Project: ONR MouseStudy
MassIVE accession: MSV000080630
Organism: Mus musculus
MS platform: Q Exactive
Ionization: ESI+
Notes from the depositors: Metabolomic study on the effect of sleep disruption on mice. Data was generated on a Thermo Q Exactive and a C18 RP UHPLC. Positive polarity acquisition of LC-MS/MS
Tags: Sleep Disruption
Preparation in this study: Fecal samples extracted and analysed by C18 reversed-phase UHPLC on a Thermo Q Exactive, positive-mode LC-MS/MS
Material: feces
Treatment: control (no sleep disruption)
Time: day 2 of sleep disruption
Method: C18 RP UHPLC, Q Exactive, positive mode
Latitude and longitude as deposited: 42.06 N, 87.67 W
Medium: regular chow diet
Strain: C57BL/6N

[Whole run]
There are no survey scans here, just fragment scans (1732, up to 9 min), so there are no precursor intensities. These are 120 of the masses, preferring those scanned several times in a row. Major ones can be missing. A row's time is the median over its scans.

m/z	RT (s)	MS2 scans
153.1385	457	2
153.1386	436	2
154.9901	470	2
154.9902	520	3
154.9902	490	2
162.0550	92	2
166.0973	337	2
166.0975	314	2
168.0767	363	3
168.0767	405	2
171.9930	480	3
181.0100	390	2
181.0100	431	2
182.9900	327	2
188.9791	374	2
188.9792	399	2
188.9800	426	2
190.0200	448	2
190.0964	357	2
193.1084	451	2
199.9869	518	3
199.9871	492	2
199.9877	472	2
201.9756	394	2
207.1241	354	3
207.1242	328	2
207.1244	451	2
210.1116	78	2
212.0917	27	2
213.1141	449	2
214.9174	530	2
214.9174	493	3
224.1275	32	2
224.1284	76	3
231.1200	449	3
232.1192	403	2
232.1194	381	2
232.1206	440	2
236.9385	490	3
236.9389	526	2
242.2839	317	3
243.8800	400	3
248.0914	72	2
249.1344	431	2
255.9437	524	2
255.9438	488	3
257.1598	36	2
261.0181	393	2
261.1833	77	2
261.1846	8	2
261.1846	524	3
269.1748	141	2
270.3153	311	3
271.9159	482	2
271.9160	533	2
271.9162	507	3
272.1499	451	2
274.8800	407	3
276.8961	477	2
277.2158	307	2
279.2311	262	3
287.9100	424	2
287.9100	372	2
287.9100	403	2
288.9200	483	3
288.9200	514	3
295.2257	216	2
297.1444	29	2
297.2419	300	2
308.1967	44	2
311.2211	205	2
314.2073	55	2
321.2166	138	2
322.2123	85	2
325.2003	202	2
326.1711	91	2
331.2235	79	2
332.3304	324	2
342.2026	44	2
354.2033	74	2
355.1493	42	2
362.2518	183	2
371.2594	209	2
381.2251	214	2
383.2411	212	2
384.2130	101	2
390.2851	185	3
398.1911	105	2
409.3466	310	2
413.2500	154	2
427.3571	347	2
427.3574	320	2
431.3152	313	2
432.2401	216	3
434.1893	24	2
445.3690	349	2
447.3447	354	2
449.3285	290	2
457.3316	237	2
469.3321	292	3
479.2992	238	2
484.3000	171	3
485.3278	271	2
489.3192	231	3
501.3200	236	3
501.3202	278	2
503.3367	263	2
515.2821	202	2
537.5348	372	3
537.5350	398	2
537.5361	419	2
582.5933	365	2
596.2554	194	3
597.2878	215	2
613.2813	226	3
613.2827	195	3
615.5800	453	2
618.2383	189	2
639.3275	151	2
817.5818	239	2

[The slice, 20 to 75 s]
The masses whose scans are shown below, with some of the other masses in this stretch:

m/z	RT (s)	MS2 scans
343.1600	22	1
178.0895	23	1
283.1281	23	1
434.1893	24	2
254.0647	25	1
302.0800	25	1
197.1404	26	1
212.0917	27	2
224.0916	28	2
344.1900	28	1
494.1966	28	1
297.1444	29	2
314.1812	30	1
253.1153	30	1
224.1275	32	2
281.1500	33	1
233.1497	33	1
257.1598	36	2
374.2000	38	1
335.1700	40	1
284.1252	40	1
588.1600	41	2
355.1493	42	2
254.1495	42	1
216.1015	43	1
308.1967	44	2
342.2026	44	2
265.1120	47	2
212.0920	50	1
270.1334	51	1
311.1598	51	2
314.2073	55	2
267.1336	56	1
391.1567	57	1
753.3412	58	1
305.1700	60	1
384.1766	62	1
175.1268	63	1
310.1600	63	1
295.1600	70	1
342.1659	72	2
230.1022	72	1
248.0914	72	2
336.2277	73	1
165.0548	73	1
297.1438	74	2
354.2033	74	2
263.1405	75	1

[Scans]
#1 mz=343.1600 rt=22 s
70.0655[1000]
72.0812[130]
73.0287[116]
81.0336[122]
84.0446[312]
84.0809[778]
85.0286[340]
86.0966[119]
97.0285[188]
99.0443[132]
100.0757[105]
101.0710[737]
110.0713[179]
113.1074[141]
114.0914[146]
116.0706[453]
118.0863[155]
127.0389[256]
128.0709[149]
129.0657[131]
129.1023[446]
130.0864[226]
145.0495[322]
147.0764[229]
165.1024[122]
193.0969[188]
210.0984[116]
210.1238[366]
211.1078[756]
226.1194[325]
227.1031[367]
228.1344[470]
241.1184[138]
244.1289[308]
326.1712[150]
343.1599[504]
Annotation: Best ion formula, uncertain: C14H23N4O6+. Another ion of the same compound would help confirm this.
Assigned peaks: 70.0655 C4H8N+ | 72.0812 C4H10N+ | 73.0287 C3H5O2+ | 81.0336 C5H5O+ | 84.0446 C4H6NO+ | 84.0809 C5H10N+ | 85.0286 C4H5O2+ | 86.0966 C5H12N+ | 97.0285 C5H5O2+ | 99.0443 C5H7O2+ | 100.0757 C5H10NO+ | 101.0710 C4H9N2O+ | 110.0713 C5H8N3+ | 113.1074 C6H13N2+ | 114.0914 C6H12NO+ | 116.0706 C5H10NO2+ | 118.0863 C5H12NO2+ | 127.0389 C6H7O3+ | 128.0709 C6H10NO2+ | 129.0657 C5H9N2O2+ | 129.1023 C6H13N2O+ | 130.0864 C6H12NO2+ | 145.0495 C6H9O4+ (C8H14N4O2 lost) | 147.0764 C5H11N2O3+ (C9H12N2O3 lost) | 165.1024 C9H13N2O+ (C5H10N2O5 lost) | 193.0969 C10H13N2O2+ (C4H10N2O4 lost) | 210.0984 C7H16NO6+ (C7H7N3 lost) | 210.1238 C10H16N3O2+ (C4H7NO4 lost) | 211.1078 C10H15N2O3+ (C4H8N2O3 lost) | 226.1194 C10H16N3O3+ (C4H7NO3 lost) | 227.1031 C10H15N2O4+ (C4H8N2O2 lost) | 228.1344 C10H18N3O3+ (C4H5NO3 lost) | 241.1184 C11H17N2O4+ (C3H6N2O2 lost) | 244.1289 C10H18N3O4+ (C4H5NO2 lost) | 343.1599 precursor

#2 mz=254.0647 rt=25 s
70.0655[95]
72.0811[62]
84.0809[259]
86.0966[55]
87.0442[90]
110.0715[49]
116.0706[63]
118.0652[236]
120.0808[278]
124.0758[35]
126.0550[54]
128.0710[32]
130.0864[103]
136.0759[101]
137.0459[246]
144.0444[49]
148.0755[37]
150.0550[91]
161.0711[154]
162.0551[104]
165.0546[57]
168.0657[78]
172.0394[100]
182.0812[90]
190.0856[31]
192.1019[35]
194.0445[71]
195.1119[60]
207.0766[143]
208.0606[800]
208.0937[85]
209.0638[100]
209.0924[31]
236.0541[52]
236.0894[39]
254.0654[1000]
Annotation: Ion C11H12NO6+, likely [M+H]+ of C11H11NO6; structure open.
Assigned peaks: 70.0655 C4H8N+ (C7H4O6 lost) | 87.0442 C4H7O2+ (C7H5NO4 lost) | 118.0652 C8H8N+ (C3H4O6 lost) | 120.0808 C8H10N+ (C3H2O6 lost) | 124.0758 C7H10NO+ (C4H2O5 lost) | 126.0550 C6H8NO2+ (C5H4O4 lost) | 136.0759 C8H10NO+ (C3H2O5 lost) | 144.0444 C9H6NO+ (C2H6O5 lost) | 148.0755 C9H10NO+ (C2H2O5 lost) | 150.0550 C8H8NO2+ (C3H4O4 lost) | 162.0551 C9H8NO2+ (C2H4O4 lost) | 165.0546 C9H9O3+ (C2H3NO3 lost) | 168.0657 C8H10NO3+ (C3H2O3 lost) | 172.0394 C10H6NO2+ | 182.0812 C9H12NO3+ (C2O3 lost) | 194.0445 C9H8NO4+ (C2H4O2 lost) | 208.0606 C10H10NO4+ (CH2O2 lost) | 236.0541 C11H10NO5+ (H2O lost) | 254.0654 precursor

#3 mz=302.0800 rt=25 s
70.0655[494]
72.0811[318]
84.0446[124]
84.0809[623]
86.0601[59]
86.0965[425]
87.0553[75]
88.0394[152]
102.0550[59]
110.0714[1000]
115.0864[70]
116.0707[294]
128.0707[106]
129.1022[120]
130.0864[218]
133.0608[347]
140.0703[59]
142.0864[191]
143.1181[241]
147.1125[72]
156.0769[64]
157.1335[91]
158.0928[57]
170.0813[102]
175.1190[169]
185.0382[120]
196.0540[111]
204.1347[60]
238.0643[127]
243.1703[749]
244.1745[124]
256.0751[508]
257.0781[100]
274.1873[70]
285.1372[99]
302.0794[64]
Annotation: Losses from the precursor: CH2O2 to 256.0751, CH2O2 + H2O to 238.0643. By mass alone: 116.0707 C5H10NO2+, 115.0864 C5H11N2O+, 102.0550 C4H8NO2+, 88.0394 C3H6NO2+, 87.0553 C3H7N2O+, 86.0965 C5H12N+, 86.0601 C4H8NO+, 84.0809 C5H10N+, 84.0446 C4H6NO+, 72.0811 C4H10N+, 70.0655 C4H8N+. Often a marker: 86.0965 (leucine or isoleucine immonium), 84.0809 (lysine or pipecolate immonium), 70.0655 (proline immonium); isomers are possible. Formula: undetermined. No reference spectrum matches.

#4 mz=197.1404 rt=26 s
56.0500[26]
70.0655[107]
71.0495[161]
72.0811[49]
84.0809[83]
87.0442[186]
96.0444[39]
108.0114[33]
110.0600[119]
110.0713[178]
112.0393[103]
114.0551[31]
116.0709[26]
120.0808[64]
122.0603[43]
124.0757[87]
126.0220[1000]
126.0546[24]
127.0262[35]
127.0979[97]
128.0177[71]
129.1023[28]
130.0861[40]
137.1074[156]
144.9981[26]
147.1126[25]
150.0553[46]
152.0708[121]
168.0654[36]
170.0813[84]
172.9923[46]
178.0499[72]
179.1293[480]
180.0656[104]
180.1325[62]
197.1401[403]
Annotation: The ion is C9H17N4O+.

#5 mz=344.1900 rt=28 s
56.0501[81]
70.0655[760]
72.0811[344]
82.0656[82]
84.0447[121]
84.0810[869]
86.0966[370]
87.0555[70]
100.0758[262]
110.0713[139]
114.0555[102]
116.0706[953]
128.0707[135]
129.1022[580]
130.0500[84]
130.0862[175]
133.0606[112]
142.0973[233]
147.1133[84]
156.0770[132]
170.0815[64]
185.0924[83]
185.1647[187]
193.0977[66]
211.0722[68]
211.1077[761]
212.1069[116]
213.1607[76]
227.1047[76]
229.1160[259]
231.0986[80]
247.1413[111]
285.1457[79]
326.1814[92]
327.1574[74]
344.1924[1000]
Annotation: Best ion formula, uncertain: C14H26N5O5+.
Assigned peaks: 56.0501 C3H6N+ | 70.0655 C4H8N+ | 72.0811 C4H10N+ | 82.0656 C5H8N+ | 84.0447 C4H6NO+ | 84.0810 C5H10N+ | 86.0966 C5H12N+ | 87.0555 C3H7N2O+ | 100.0758 C5H10NO+ | 110.0713 C5H8N3+ | 114.0555 C5H8NO2+ | 116.0706 C5H10NO2+ | 128.0707 C6H10NO2+ | 129.1022 C6H13N2O+ | 130.0500 C5H8NO3+ | 130.0862 C6H12NO2+ | 133.0606 C4H9N2O3+ | 142.0973 C6H12N3O+ | 147.1133 C6H15N2O2+ (C8H11N3O3 lost) | 156.0770 C6H10N3O2+ (C8H16N2O3 lost) | 170.0815 C8H12NO3+ (C6H14N4O2 lost) | 185.0924 C8H13N2O3+ (C6H13N3O2 lost) | 185.1647 C10H21N2O+ (C4H5N3O4 lost) | 193.0977 C10H13N2O2+ (C4H13N3O3 lost) | 211.0722 C9H11N2O4+ (C5H15N3O lost) | 211.1077 C10H15N2O3+ (C4H11N3O2 lost) | 212.1069 C12H12N4+• | 213.1607 C11H21N2O2+ (C3H5N3O3 lost) | 229.1160 C8H15N5O3+• | 231.0986 C9H15N2O5+ (C5H11N3 lost) | 285.1457 C13H21N2O5+ (CH5N3 lost) | 326.1814 C14H24N5O4+ (H2O lost) | 344.1924 precursor

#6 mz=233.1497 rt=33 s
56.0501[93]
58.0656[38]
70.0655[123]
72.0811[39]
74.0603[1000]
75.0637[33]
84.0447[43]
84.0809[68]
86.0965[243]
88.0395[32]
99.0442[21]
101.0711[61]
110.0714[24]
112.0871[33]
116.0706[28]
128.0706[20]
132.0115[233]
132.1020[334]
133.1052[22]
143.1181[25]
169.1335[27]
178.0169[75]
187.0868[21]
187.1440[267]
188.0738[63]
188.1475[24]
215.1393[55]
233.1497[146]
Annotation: The ion is C10H21N2O4+. Class: Carboxylic acids and derivatives.
Assigned peaks: 56.0501 C3H6N+ (C7H15NO4 lost) | 70.0655 C4H8N+ (C6H13NO4 lost) | 74.0603 C3H8NO+ (C7H13NO3 lost) | 84.0447 C4H6NO+ (C6H15NO3 lost) | 84.0809 C5H10N+ (C5H11NO4 lost) | 86.0965 C5H12N+ (C5H9NO4 lost) | 101.0711 C4H9N2O+ (C6H12O3 lost) | 132.1020 C6H14NO2+ (C4H7NO2 lost) | 187.1440 C9H19N2O2+ (CH2O2 lost) | 215.1393 C10H19N2O3+ (H2O lost) | 233.1497 precursor

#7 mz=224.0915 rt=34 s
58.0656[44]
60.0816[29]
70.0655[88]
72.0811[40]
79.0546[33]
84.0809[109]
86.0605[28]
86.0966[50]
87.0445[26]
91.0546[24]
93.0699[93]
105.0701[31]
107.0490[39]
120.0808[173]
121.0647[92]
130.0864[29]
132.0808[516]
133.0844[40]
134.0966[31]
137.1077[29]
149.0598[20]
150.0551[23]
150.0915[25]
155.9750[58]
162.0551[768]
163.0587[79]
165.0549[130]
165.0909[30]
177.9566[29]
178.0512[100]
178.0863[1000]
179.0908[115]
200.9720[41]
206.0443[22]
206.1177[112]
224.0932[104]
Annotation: The ion is C11H14NO4+.
Assigned peaks: 58.0656 C3H8N+ (C8H6O4 lost) | 70.0655 C4H8N+ (C7H6O4 lost) | 84.0809 C5H10N+ (C6H4O4 lost) | 93.0699 C7H9+ (C4H5NO4 lost) | 120.0808 C8H10N+ (C3H4O4 lost) | 121.0647 C8H9O+ (C3H5NO3 lost) | 132.0808 C9H10N+ (C2H4O4 lost) | 162.0551 C9H8NO2+ (C2H6O2 lost) | 165.0549 C9H9O3+ (C2H5NO lost) | 178.0863 C10H12NO2+ (CH2O2 lost) | 224.0932 precursor

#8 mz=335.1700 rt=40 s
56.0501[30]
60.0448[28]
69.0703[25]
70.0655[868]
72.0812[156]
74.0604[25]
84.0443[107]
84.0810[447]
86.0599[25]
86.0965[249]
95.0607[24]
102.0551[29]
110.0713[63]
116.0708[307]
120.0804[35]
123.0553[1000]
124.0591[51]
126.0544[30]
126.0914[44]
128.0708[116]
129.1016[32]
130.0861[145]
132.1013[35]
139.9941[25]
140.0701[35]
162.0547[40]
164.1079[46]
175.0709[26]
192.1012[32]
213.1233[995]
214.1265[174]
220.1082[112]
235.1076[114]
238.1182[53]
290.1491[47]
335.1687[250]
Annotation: Ion C16H23N4O4+, likely [M+H]+ of C16H22N4O4; structure open.
Candidates for C16H22N4O4 [M+H]+, with the chance of each: O=C(O)C1CCCN1C(=O)C1CCCN1C(=O)CCc1cnc[nH]1 (in silico): 0.22 | none of these: 0.78
Assigned peaks: 70.0655 C4H8N+ | 72.0812 C4H10N+ | 84.0443 C4H6NO+ | 84.0810 C5H10N+ | 86.0965 C5H12N+ | 110.0713 C5H8N3+ | 116.0708 C5H10NO2+ | 123.0553 C6H7N2O+ | 126.0914 C7H12NO+ | 128.0708 C6H10NO2+ | 130.0861 C6H12NO2+ | 164.1079 C10H14NO+ (C6H9N3O3 lost) | 213.1233 C10H17N2O3+ (C6H6N2O lost) | 220.1082 C11H14N3O2+ (C5H9NO2 lost) | 235.1076 C12H15N2O3+ (C4H8N2O lost) | 238.1182 C11H16N3O3+ (C5H7NO lost) | 290.1491 C15H20N3O3+ (CH3NO lost) | 335.1687 precursor

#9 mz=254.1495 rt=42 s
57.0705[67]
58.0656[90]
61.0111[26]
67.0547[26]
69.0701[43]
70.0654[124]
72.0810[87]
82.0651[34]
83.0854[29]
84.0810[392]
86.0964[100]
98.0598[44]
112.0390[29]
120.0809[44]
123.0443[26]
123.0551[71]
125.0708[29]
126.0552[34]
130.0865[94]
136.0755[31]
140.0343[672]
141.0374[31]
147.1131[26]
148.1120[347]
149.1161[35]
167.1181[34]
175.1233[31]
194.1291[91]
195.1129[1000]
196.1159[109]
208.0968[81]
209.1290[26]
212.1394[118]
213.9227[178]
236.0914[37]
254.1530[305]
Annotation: Best ion formula, uncertain: C12H20N3O3+.
Assigned peaks: 57.0705 C4H9+ (C8H11N3O3 lost) | 58.0656 C3H8N+ (C9H12N2O3 lost) | 69.0701 C5H9+ (C7H11N3O3 lost) | 70.0654 C4H8N+ (C8H12N2O3 lost) | 72.0810 C4H10N+ (C8H10N2O3 lost) | 84.0810 C5H10N+ (C7H10N2O3 lost) | 86.0964 C5H12N+ (C7H8N2O3 lost) | 98.0598 C5H8NO+ (C7H12N2O2 lost) | 120.0809 C8H10N+ (C4H10N2O3 lost) | 123.0551 C6H7N2O+ (C6H13NO2 lost) | 130.0865 C6H12NO2+ (C6H8N2O lost) | 140.0343 C6H6NO3+ (C6H14N2 lost) | 148.1120 C10H14N+ (C2H6N2O3 lost) | 194.1291 C10H16N3O+ (C2H4O2 lost) | 195.1129 C10H15N2O2+ (C2H5NO lost) | 208.0968 C11H14NO3+ (CH6N2 lost) | 212.1394 C10H18N3O2+ (C2H2O lost) | 254.1530 precursor

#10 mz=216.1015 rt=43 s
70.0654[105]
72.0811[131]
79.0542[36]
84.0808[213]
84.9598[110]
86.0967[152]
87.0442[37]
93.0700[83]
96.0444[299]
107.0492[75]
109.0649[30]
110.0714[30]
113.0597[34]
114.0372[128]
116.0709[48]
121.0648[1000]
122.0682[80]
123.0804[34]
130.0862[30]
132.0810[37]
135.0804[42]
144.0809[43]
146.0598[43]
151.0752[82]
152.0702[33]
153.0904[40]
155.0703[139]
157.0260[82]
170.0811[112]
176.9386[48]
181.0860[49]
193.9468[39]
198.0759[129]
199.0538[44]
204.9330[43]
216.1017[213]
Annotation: The ion is C13H14NO2+.
Assigned peaks: 70.0654 C4H8N+ (C9H6O2 lost) | 84.0808 C5H10N+ (C8H4O2 lost) | 93.0700 C7H9+ (C6H5NO2 lost) | 96.0444 C5H6NO+ (C8H8O lost) | 107.0492 C7H7O+ (C6H7NO lost) | 116.0709 C5H10NO2+ (C8H4 lost) | 121.0648 C8H9O+ (C5H5NO lost) | 135.0804 C9H11O+ (C4H3NO lost) | 144.0809 C10H10N+ (C3H4O2 lost) | 146.0598 C9H8NO+ (C4H6O lost) | 151.0752 C9H11O2+ (C4H3N lost) | 216.1017 precursor

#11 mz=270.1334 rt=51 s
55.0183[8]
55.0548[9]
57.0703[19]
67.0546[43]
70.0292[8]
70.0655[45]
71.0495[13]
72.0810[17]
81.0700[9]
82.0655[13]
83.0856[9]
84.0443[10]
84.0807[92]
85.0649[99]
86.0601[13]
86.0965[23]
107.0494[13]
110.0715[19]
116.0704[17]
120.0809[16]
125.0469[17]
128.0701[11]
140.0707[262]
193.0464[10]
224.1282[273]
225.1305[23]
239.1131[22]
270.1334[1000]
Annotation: Ion C13H20NO5+, likely [M+H]+ of C13H19NO5; structure open.
Assigned peaks: 57.0703 C4H9+ | 67.0546 C5H7+ | 70.0655 C4H8N+ | 71.0495 C4H7O+ (C9H13NO4 lost) | 72.0810 C4H10N+ (C9H10O5 lost) | 82.0655 C5H8N+ (C8H12O5 lost) | 84.0807 C5H10N+ (C8H10O5 lost) | 85.0649 C5H9O+ (C8H11NO4 lost) | 86.0601 C4H8NO+ (C9H12O4 lost) | 86.0965 C5H12N+ (C8H8O5 lost) | 107.0494 C7H7O+ (C6H13NO4 lost) | 116.0704 C5H10NO2+ (C8H10O3 lost) | 120.0809 C8H10N+ (C5H10O5 lost) | 128.0701 C6H10NO2+ (C7H10O3 lost) | 140.0707 C7H10NO2+ (C6H10O3 lost) | 224.1282 C12H18NO3+ (CH2O2 lost) | 270.1334 precursor

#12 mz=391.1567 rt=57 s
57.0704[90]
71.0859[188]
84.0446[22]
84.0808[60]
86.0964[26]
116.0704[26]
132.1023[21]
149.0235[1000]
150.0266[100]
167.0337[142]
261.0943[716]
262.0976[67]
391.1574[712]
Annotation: By mass alone: 84.0808 C5H10N+, 71.0859 C5H11+, 57.0704 C4H9+. Formula: undetermined. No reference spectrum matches.

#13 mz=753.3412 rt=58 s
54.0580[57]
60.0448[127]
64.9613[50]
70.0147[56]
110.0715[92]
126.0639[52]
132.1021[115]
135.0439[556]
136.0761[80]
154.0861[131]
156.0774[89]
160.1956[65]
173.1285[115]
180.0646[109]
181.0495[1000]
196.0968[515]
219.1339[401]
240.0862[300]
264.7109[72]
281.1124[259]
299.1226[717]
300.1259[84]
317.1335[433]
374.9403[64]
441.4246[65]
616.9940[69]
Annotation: By mass alone: 136.0761 C8H10NO+, 60.0448 C2H6NO+. Formula: undetermined. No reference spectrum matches.

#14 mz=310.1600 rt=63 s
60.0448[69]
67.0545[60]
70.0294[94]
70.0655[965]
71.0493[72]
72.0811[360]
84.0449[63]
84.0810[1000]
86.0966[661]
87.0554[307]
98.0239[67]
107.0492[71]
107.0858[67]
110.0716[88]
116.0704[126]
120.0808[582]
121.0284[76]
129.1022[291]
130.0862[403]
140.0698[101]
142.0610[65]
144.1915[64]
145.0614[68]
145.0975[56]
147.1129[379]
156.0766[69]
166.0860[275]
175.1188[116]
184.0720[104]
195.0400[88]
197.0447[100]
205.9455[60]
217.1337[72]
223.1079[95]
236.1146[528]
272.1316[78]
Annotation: By mass alone: 120.0808 C8H10N+, 116.0704 C5H10NO2+, 107.0858 C8H11+, 98.0239 C4H4NO2+, 87.0554 C3H7N2O+, 86.0966 C5H12N+, 84.0810 C5H10N+, 84.0449 C4H6NO+, 72.0811 C4H10N+, 70.0655 C4H8N+, 70.0294 C3H4NO+, 67.0545 C5H7+, 60.0448 C2H6NO+. Often a marker: 120.0808 (phenylalanine immonium), 84.0810 (lysine or pipecolate immonium), 70.0655 (proline immonium); isomers are possible. Formula: undetermined. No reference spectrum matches.

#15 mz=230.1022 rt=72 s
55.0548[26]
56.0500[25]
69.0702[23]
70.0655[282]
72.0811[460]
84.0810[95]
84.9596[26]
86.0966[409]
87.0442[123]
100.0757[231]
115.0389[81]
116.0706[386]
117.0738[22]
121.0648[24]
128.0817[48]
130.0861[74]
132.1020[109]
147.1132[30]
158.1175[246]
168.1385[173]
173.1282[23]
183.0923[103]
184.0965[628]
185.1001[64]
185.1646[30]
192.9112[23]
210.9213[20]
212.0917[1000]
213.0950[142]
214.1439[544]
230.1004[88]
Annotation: Ion C10H16NO5+, likely [M+H]+ of C10H15NO5; structure open. Class: Carboxylic acids and derivatives.
Candidates for C10H15NO5 [M+H]+, with the chance of each: 1-(4-carboxybutanoyl)pyrrolidine-2-carboxylic acid, O=C(O)CCCC(=O)N1CCCC1C(=O)O: 0.12 | CC(CC(=O)O)C(=O)N1CCCC1C(=O)O: 0.04 | none of these: 0.84
Assigned peaks: 70.0655 C4H8N+ (C6H8O5 lost) | 72.0811 C4H10N+ (C6H6O5 lost) | 84.0810 C5H10N+ (C5H6O5 lost) | 86.0966 C5H12N+ (C5H4O5 lost) | 87.0442 C4H7O2+ (C6H9NO3 lost) | 100.0757 C5H10NO+ (C5H6O4 lost) | 115.0389 C5H7O3+ (C5H9NO2 lost) | 116.0706 C5H10NO2+ (C5H6O3 lost) | 130.0861 C6H12NO2+ (C4H4O3 lost) | 132.1020 C6H14NO2+ (C4H2O3 lost) | 158.1175 C8H16NO2+ (C2O3 lost) | 184.0965 C9H14NO3+ (CH2O2 lost) | 212.0917 C10H14NO4+ (H2O lost) | 230.1004 precursor

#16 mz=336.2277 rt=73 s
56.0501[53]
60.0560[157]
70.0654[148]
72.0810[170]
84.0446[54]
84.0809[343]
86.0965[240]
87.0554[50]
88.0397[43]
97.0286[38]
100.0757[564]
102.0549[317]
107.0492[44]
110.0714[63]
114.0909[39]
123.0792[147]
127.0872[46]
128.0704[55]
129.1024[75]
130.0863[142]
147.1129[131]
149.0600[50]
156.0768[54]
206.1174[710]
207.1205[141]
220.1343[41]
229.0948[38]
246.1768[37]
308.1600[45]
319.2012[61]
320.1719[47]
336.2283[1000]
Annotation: Ion C18H30N3O3+, likely [M+H]+ of C18H29N3O3; structure open.
Candidates for C18H29N3O3 [M+H]+, with the chance of each: CC(=O)NCCCNCCCCNC(=O)CCc1ccc(O)cc1 (in silico): 0.09 | CC(=O)NCCCCNCCCNC(=O)CCc1ccc(O)cc1 (in silico): 0.07 | none of these: 0.84
Assigned peaks: 56.0501 C3H6N+ | 70.0654 C4H8N+ | 72.0810 C4H10N+ | 84.0446 C4H6NO+ | 84.0809 C5H10N+ | 86.0965 C5H12N+ | 87.0554 C3H7N2O+ | 88.0397 C3H6NO2+ | 97.0286 C5H5O2+ | 100.0757 C5H10NO+ | 102.0549 C4H8NO2+ | 107.0492 C7H7O+ | 110.0714 C5H8N3+ | 114.0909 C6H12NO+ | 123.0792 C6H9N3+• | 127.0872 C6H11N2O+ | 128.0704 C6H10NO2+ | 129.1024 C6H13N2O+ | 130.0863 C6H12NO2+ | 147.1129 C6H15N2O2+ (C12H15NO lost) | 149.0600 C9H9O2+ (C9H21N3O lost) | 156.0768 C6H10N3O2+ (C12H20O lost) | 206.1174 C12H16NO2+ (C6H14N2O lost) | 220.1343 C13H18NO2+ (C5H12N2O lost) | 319.2012 C18H27N2O3+ (NH3 lost) | 336.2283 precursor

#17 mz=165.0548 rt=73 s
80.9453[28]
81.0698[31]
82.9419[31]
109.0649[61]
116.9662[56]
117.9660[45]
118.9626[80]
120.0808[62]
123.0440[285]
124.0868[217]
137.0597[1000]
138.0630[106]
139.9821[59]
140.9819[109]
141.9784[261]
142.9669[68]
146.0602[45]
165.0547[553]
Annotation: The ion is C9H9O3+.
Assigned peaks: 109.0649 C7H9O+ (C2O2 lost) | 123.0440 C7H7O2+ (C2H2O lost) | 137.0597 C8H9O2+ (CO lost) | 165.0547 precursor

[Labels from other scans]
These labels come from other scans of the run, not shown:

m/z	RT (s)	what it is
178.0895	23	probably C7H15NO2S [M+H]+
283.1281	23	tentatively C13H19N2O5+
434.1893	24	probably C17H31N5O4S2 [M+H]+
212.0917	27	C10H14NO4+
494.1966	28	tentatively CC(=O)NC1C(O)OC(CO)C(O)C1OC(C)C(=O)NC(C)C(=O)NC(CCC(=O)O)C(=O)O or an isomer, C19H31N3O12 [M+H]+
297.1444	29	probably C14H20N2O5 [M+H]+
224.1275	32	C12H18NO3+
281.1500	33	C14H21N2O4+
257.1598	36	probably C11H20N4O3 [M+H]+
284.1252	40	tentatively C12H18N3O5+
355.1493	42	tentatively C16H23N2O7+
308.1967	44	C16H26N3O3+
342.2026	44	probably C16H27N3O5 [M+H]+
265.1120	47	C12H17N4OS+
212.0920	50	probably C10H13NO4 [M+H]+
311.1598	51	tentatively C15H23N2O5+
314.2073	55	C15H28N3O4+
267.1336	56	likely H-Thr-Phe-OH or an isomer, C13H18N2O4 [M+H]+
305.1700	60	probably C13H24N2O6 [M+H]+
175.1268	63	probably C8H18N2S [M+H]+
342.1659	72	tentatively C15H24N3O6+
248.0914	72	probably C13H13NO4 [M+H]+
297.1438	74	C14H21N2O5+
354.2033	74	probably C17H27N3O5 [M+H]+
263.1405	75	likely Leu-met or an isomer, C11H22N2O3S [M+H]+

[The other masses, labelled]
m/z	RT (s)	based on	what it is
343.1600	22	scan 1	tentatively C14H23N4O6+
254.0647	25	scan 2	probably C11H11NO6 [M+H]+
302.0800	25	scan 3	no label
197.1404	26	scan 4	probably C9H17N4O+
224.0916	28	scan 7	C11H14NO4+
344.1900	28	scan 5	tentatively C14H26N5O5+
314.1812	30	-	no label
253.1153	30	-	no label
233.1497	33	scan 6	C10H21N2O4+
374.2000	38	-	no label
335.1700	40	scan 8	probably C16H22N4O4 [M+H]+
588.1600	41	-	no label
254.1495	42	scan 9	tentatively C12H20N3O3+
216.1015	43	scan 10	C13H14NO2+
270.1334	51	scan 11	probably C13H19NO5 [M+H]+
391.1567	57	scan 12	no label
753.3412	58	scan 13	no label
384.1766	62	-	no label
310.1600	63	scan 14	no label
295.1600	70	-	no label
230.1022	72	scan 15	probably C10H15NO5 [M+H]+
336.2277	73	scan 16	probably C18H29N3O3 [M+H]+
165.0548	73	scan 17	C9H9O3+